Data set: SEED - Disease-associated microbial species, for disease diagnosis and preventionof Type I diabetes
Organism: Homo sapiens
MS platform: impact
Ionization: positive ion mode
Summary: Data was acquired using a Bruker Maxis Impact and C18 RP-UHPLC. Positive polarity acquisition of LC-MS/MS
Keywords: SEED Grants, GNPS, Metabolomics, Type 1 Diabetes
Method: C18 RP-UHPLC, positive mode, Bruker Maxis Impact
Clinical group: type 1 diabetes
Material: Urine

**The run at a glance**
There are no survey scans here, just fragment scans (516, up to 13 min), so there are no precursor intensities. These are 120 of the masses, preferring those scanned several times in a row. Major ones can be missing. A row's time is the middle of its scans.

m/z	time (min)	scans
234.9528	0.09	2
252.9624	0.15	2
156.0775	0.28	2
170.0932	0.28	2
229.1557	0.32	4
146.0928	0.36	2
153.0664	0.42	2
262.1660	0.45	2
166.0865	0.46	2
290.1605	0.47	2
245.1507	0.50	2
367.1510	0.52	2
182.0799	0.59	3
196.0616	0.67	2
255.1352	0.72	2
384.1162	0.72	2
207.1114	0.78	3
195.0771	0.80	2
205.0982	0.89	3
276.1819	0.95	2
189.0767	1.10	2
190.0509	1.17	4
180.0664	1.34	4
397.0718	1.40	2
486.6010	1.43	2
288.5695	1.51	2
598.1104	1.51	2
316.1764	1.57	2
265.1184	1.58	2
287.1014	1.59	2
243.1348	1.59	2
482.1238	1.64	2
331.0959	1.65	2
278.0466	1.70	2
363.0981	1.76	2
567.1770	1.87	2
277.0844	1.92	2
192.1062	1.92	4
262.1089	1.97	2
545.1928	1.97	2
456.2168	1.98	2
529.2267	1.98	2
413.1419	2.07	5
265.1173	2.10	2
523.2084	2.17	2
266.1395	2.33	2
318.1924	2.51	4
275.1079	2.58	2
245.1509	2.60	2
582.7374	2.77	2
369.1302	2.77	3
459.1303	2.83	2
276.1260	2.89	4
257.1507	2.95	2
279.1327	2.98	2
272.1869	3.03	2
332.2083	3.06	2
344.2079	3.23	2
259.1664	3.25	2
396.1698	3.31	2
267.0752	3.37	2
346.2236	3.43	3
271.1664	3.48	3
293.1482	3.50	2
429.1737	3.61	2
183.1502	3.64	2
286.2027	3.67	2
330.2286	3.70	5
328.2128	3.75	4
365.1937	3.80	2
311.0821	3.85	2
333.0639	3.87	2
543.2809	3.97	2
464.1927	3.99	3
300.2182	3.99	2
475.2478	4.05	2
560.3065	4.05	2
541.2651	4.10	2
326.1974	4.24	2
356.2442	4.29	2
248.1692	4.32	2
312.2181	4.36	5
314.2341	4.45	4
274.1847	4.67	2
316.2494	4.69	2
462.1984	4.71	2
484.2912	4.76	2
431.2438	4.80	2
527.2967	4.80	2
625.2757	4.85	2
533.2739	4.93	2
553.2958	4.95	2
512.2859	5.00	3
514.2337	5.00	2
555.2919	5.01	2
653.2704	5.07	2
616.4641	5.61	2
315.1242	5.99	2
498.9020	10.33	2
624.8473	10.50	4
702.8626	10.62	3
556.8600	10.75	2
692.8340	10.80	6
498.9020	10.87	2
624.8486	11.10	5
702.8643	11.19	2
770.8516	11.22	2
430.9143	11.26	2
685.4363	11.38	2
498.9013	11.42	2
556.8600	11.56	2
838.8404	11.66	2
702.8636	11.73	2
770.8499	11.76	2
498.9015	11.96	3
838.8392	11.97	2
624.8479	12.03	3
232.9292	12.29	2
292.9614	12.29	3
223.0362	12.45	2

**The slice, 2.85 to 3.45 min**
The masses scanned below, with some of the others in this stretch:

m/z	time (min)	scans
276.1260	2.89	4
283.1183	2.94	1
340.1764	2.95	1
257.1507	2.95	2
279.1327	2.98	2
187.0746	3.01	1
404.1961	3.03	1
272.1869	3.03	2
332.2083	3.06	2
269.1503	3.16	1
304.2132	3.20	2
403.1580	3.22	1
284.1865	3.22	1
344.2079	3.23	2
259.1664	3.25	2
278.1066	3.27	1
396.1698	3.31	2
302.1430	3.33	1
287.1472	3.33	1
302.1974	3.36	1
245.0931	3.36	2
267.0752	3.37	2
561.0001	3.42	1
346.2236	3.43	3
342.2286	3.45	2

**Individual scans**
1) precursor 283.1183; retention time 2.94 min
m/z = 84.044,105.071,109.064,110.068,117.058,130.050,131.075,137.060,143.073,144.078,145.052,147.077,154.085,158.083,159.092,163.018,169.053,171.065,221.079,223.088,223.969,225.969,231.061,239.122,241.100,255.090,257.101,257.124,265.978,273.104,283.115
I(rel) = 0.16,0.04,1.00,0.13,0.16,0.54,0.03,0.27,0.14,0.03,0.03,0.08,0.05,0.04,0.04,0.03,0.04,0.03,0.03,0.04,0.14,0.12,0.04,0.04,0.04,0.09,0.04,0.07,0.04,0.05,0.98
Best ion formula, uncertain: C12H20NaO6+. This ion alone may not settle the call.

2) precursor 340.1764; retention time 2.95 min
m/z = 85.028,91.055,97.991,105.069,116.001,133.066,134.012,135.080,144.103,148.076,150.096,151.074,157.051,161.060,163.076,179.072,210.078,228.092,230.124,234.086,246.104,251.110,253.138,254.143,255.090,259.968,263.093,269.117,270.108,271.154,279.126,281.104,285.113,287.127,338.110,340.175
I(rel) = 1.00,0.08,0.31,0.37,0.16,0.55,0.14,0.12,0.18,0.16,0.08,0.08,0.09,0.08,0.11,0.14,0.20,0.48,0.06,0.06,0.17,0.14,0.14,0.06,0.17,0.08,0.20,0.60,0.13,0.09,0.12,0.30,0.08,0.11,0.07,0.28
Ion C17H26NO6+, likely [M+H]+ of C17H25NO6; structure open.
Peak formulas, by exact mass:
85.028 = C4H5O2+
91.055 = C7H7+
105.069 = C8H9+
133.066 = C9H9O+
135.080 = C9H11O+
144.103 = C7H14NO2+
148.076 = C9H10NO+
161.060 = C10H9O2+
163.076 = C10H11O2+
179.072 = C13H9N+•
263.093 = C14H15O5+
269.117 = C17H17O3+
271.154 = C14H23O5+ loss of C3H3NO
340.175 = precursor

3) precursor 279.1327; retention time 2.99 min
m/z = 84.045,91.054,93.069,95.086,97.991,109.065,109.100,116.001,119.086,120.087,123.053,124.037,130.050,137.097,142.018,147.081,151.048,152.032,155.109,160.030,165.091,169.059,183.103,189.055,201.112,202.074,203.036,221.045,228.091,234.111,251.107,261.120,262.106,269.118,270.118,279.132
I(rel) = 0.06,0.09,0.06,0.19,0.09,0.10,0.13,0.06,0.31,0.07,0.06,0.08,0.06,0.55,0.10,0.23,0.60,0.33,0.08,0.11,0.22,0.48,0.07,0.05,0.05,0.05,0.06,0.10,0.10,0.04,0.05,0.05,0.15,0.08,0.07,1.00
Ion C12H20N2NaO4+, likely [M+Na]+ of C12H20N2O4; structure open. This scan alone may not settle the call.
Chance of each structure for C12H20N2O4 [M+Na]+:
C=CCCCCC(=O)NC(CCC(N)=O)C(=O)O (in silico) 0.10
N(2)-[(2E)-3-methylhex-2-enoyl]-glutamine, CCCC(C)=CC(=O)NC(CCC(N)=O)C(=O)O 0.09
other 0.81
Peak formulas, by exact mass:
84.045 = C4H6NO+
91.054 = C7H7+
95.086 = C7H11+
109.065 = C7H9O+
119.086 = C9H11+
123.053 = C4H8N2NaO+
124.037 = C4H7NNaO2+
130.050 = C5H8NO3+
137.097 = C9H13O+
147.081 = C10H11O+
151.048 = C5H8N2NaO2+
152.032 = C5H7NNaO3+
165.091 = C10H13O2+
169.059 = C5H10N2NaO3+
183.103 = C10H15O3+ loss of C2H5N2NaO
201.112 = C10H17O4+ loss of C2H3N2Na
234.111 = C11H17NNaO3+ loss of CH3NO
262.106 = C12H17NNaO4+ loss of NH3
279.132 = precursor

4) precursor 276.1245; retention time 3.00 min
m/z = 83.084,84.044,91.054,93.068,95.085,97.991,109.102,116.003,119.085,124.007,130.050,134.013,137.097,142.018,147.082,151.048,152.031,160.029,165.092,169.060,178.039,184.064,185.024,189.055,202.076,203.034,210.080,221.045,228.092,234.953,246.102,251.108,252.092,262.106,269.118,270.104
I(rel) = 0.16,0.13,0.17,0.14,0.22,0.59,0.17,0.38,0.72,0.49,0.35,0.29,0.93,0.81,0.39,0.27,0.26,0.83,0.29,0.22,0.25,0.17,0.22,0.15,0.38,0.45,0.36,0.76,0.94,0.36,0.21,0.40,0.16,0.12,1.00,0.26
Mass differences fit C5H7NO3 to 147.082. Fragments with one fitting formula: 165.092 C10H13O2+, 137.097 C9H13O+, 130.050 C5H8NO3+, 119.085 C9H11+, 109.102 C8H13+, 95.085 C7H11+, 91.054 C7H7+, 84.044 C4H6NO+.

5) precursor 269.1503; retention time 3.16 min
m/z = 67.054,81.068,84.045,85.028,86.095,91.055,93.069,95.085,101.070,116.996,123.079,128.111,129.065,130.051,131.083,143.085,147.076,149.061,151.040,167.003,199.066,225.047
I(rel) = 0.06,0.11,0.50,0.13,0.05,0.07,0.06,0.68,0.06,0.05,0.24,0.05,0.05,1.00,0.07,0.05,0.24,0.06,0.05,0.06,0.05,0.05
Ion C13H21N2O4+, likely [M+H]+ of C13H20N2O4; structure open. This scan alone may not settle the call.
Peak formulas, by exact mass:
67.054 = C5H7+
84.045 = C4H6NO+
85.028 = C4H5O2+
91.055 = C7H7+
93.069 = C7H9+
95.085 = C7H11+
101.070 = C4H9N2O+
129.065 = C5H9N2O2+
130.051 = C5H8NO3+
147.076 = C5H11N2O3+
149.061 = C9H9O2+
151.040 = C8H7O3+

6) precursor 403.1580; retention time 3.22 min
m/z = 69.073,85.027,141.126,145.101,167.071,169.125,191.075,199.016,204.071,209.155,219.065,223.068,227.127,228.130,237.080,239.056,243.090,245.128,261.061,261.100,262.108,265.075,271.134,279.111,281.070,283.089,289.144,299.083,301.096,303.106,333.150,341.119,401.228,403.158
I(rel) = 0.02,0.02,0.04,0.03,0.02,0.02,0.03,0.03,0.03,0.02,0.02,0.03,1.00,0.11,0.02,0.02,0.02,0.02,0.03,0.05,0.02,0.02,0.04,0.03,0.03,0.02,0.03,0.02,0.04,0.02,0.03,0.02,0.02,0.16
Best ion formula, uncertain: C16H28NaO10+. This scan alone may not settle the call.
Peak formulas, by exact mass:
227.127 = C10H20NaO4+
403.158 = precursor

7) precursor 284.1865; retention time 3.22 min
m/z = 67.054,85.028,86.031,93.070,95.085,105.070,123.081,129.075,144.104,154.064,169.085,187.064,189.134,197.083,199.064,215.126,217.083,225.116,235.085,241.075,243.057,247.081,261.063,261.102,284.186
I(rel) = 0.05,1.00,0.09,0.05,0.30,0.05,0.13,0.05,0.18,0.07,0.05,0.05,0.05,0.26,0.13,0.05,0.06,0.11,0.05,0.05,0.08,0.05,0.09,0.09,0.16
Composition C15H26NO4+; not identified further. This scan alone may not settle the call.
Peak formulas, by exact mass:
67.054 = C5H7+
85.028 = C4H5O2+
93.070 = C7H9+
105.070 = C8H9+
123.081 = C8H11O+
169.085 = C9H13O3+
284.186 = precursor

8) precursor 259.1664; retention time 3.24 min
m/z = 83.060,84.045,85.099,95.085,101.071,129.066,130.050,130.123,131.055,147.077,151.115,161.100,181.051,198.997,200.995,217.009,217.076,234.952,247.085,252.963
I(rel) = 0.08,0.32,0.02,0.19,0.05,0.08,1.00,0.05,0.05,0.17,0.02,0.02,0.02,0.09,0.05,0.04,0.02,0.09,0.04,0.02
Tentatively 4-methylhexanoylglutamine, CCC(C)CCC(=O)NC(CCC(N)=O)C(=O)O or a related isomer (C12H22N2O4, [M+H]+).
Peak formulas, by exact mass:
83.060 = C4H7N2+
84.045 = C4H6NO+
95.085 = C7H11+
101.071 = C4H9N2O+
129.066 = C5H9N2O2+
130.050 = C5H8NO3+
130.123 = C7H16NO+
147.077 = C5H11N2O3+

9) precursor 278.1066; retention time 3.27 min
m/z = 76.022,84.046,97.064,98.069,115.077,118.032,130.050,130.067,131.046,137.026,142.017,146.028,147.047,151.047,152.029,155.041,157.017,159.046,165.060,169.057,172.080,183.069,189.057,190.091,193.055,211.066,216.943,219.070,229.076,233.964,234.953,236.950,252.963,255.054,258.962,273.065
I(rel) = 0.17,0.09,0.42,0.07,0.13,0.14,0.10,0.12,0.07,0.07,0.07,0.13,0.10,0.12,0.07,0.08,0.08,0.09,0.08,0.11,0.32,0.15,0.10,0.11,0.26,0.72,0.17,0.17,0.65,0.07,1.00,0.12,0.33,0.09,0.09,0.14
Fragments with one fitting formula: 130.050 C5H8NO3+.

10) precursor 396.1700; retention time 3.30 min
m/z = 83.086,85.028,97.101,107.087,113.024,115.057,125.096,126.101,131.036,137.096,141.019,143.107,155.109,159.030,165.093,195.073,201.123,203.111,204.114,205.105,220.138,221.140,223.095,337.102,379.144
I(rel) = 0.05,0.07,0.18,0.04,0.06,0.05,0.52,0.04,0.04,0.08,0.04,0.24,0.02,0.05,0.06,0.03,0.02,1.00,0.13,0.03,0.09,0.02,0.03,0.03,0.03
Best ion formula, uncertain: C16H30NO8S+.
Peak formulas, by exact mass:
83.086 = C6H11+
85.028 = C4H5O2+
97.101 = C7H13+
113.024 = C5H5O3+
125.096 = C8H13O+
137.096 = C9H13O+
143.107 = C8H15O2+
159.030 = C6H7O5+
203.111 = C10H19O2S+
220.138 = C10H22NO2S+

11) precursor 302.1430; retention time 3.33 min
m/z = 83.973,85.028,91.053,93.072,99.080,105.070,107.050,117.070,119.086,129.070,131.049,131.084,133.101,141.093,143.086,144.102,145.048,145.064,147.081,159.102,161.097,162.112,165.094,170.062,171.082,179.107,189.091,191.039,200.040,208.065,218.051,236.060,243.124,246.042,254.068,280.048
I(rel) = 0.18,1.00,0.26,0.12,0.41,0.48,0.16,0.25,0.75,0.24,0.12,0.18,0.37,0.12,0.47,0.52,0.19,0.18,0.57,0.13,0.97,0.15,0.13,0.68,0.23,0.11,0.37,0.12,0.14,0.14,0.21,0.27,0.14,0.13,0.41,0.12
Best ion formula, uncertain: C14H24NO4S+.
Peak formulas, by exact mass:
85.028 = C4H5O2+
99.080 = C6H11O+
105.070 = C8H9+
107.050 = C7H7O+
117.070 = C9H9+
119.086 = C9H11+
129.070 = C10H9+
131.049 = C9H7O+
133.101 = C10H13+
143.086 = C11H11+
145.064 = C10H9O+
147.081 = C10H11O+
159.102 = C8H15O3+
161.097 = C11H13O+
165.094 = C7H17O2S+
179.107 = C11H15O2+
189.091 = C12H13O2+

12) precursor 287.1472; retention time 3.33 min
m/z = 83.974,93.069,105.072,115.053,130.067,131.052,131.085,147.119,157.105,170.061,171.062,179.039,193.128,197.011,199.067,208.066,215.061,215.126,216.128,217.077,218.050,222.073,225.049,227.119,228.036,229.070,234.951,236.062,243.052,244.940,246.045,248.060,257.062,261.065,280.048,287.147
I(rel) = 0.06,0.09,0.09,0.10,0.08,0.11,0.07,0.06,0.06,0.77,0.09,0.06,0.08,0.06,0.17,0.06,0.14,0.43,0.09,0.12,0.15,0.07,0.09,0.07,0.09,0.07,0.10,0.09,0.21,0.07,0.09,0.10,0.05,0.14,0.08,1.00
Best ion formula, uncertain: C12H24NaO6+. This scan alone may not settle the call. Some main peaks are unassigned, so the spectrum may be mixed.

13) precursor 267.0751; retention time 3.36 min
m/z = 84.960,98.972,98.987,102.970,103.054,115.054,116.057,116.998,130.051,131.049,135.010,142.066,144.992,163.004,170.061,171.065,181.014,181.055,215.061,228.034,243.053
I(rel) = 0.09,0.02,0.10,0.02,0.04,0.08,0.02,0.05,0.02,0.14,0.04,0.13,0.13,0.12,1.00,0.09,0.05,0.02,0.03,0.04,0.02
Ion C13H12N2NaO3+, likely [M+Na]+ of C13H12N2O3; structure open.
Chance of each structure for C13H12N2O3 [M+Na]+:
Indolyl-3-acryloylglycine, O=C(O)CNC(=O)C=Cc1c[nH]c2ccccc12 0.49
2-[3-(1H-indol-2-yl)prop-2-enoylamino]acetic acid, O=C(O)CNC(=O)C=Cc1cc2ccccc2[nH]1 0.18
other 0.33
Peak formulas, by exact mass:
115.054 = C9H7+
131.049 = C9H7O+
142.066 = C10H8N+
170.061 = C11H8NO+ loss of C2H4NNaO2

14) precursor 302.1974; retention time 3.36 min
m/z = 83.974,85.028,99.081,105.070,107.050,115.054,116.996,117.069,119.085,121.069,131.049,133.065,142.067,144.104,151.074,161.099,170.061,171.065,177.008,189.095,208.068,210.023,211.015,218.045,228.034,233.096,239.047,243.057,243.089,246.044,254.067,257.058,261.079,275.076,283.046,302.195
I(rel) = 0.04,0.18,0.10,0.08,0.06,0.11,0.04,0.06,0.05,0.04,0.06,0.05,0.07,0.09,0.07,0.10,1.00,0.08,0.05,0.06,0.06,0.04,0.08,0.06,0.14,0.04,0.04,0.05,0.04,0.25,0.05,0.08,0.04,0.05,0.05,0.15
Best ion formula, uncertain: C15H28NO5+. This scan alone may not settle the call. Some main peaks are unassigned, so the spectrum may be mixed.

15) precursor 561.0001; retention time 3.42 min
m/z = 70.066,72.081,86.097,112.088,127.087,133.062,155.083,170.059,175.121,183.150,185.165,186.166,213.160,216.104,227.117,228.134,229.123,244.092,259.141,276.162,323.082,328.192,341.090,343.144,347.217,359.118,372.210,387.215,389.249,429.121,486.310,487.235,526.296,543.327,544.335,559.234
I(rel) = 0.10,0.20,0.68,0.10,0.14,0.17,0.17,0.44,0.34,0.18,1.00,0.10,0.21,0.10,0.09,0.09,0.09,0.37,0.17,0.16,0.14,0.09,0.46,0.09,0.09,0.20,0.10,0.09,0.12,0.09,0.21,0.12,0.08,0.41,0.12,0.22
Fragments with one fitting formula: 127.087 C6H11N2O+, 86.097 C5H12N+, 72.081 C4H10N+, 70.066 C4H8N+.

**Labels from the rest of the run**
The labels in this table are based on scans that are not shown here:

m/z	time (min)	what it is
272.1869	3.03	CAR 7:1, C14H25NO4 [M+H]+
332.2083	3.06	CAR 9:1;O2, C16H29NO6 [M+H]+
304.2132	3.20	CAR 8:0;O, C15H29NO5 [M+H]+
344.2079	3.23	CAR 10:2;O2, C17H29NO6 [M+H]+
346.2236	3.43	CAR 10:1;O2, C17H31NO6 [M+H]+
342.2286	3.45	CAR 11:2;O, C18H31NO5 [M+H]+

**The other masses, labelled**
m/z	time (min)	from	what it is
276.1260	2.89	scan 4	unknown
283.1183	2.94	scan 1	tentatively C12H20NaO6+
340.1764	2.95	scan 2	probably C17H25NO6 [M+H]+
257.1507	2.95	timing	probably [M+H]+ of the molecule that gives 279.1327 (C12H20N2O4)
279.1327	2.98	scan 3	probably C12H20N2O4 [M+Na]+
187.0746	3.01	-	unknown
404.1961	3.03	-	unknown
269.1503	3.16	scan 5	probably C13H20N2O4 [M+H]+
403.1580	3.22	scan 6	tentatively C16H28NaO10+
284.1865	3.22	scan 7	probably C15H26NO4+
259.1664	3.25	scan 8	tentatively 4-methylhexanoylglutamine or an isomer, C12H22N2O4 [M+H]+
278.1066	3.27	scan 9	unknown
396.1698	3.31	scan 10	tentatively C16H30NO8S+
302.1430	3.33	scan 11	tentatively C14H24NO4S+
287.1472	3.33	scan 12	tentatively C12H24NaO6+ (the spectrum may be mixed)
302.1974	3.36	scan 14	tentatively C15H28NO5+ (the spectrum may be mixed)
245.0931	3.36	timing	probably [M+H]+ of the molecule that gives 267.0752 (C13H12N2O3)
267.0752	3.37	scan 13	probably C13H12N2O3 [M+Na]+
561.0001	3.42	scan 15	unknown

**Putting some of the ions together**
- At 2.98 min, 2 masses probably come from one molecule, C12H20N2O4: 279.1327 [M+Na]+ and 257.1507 [M+H]+.
- At 3.37 min, 2 masses probably come from one molecule, C13H12N2O3: 267.0752 [M+Na]+ and 245.0931 [M+H]+.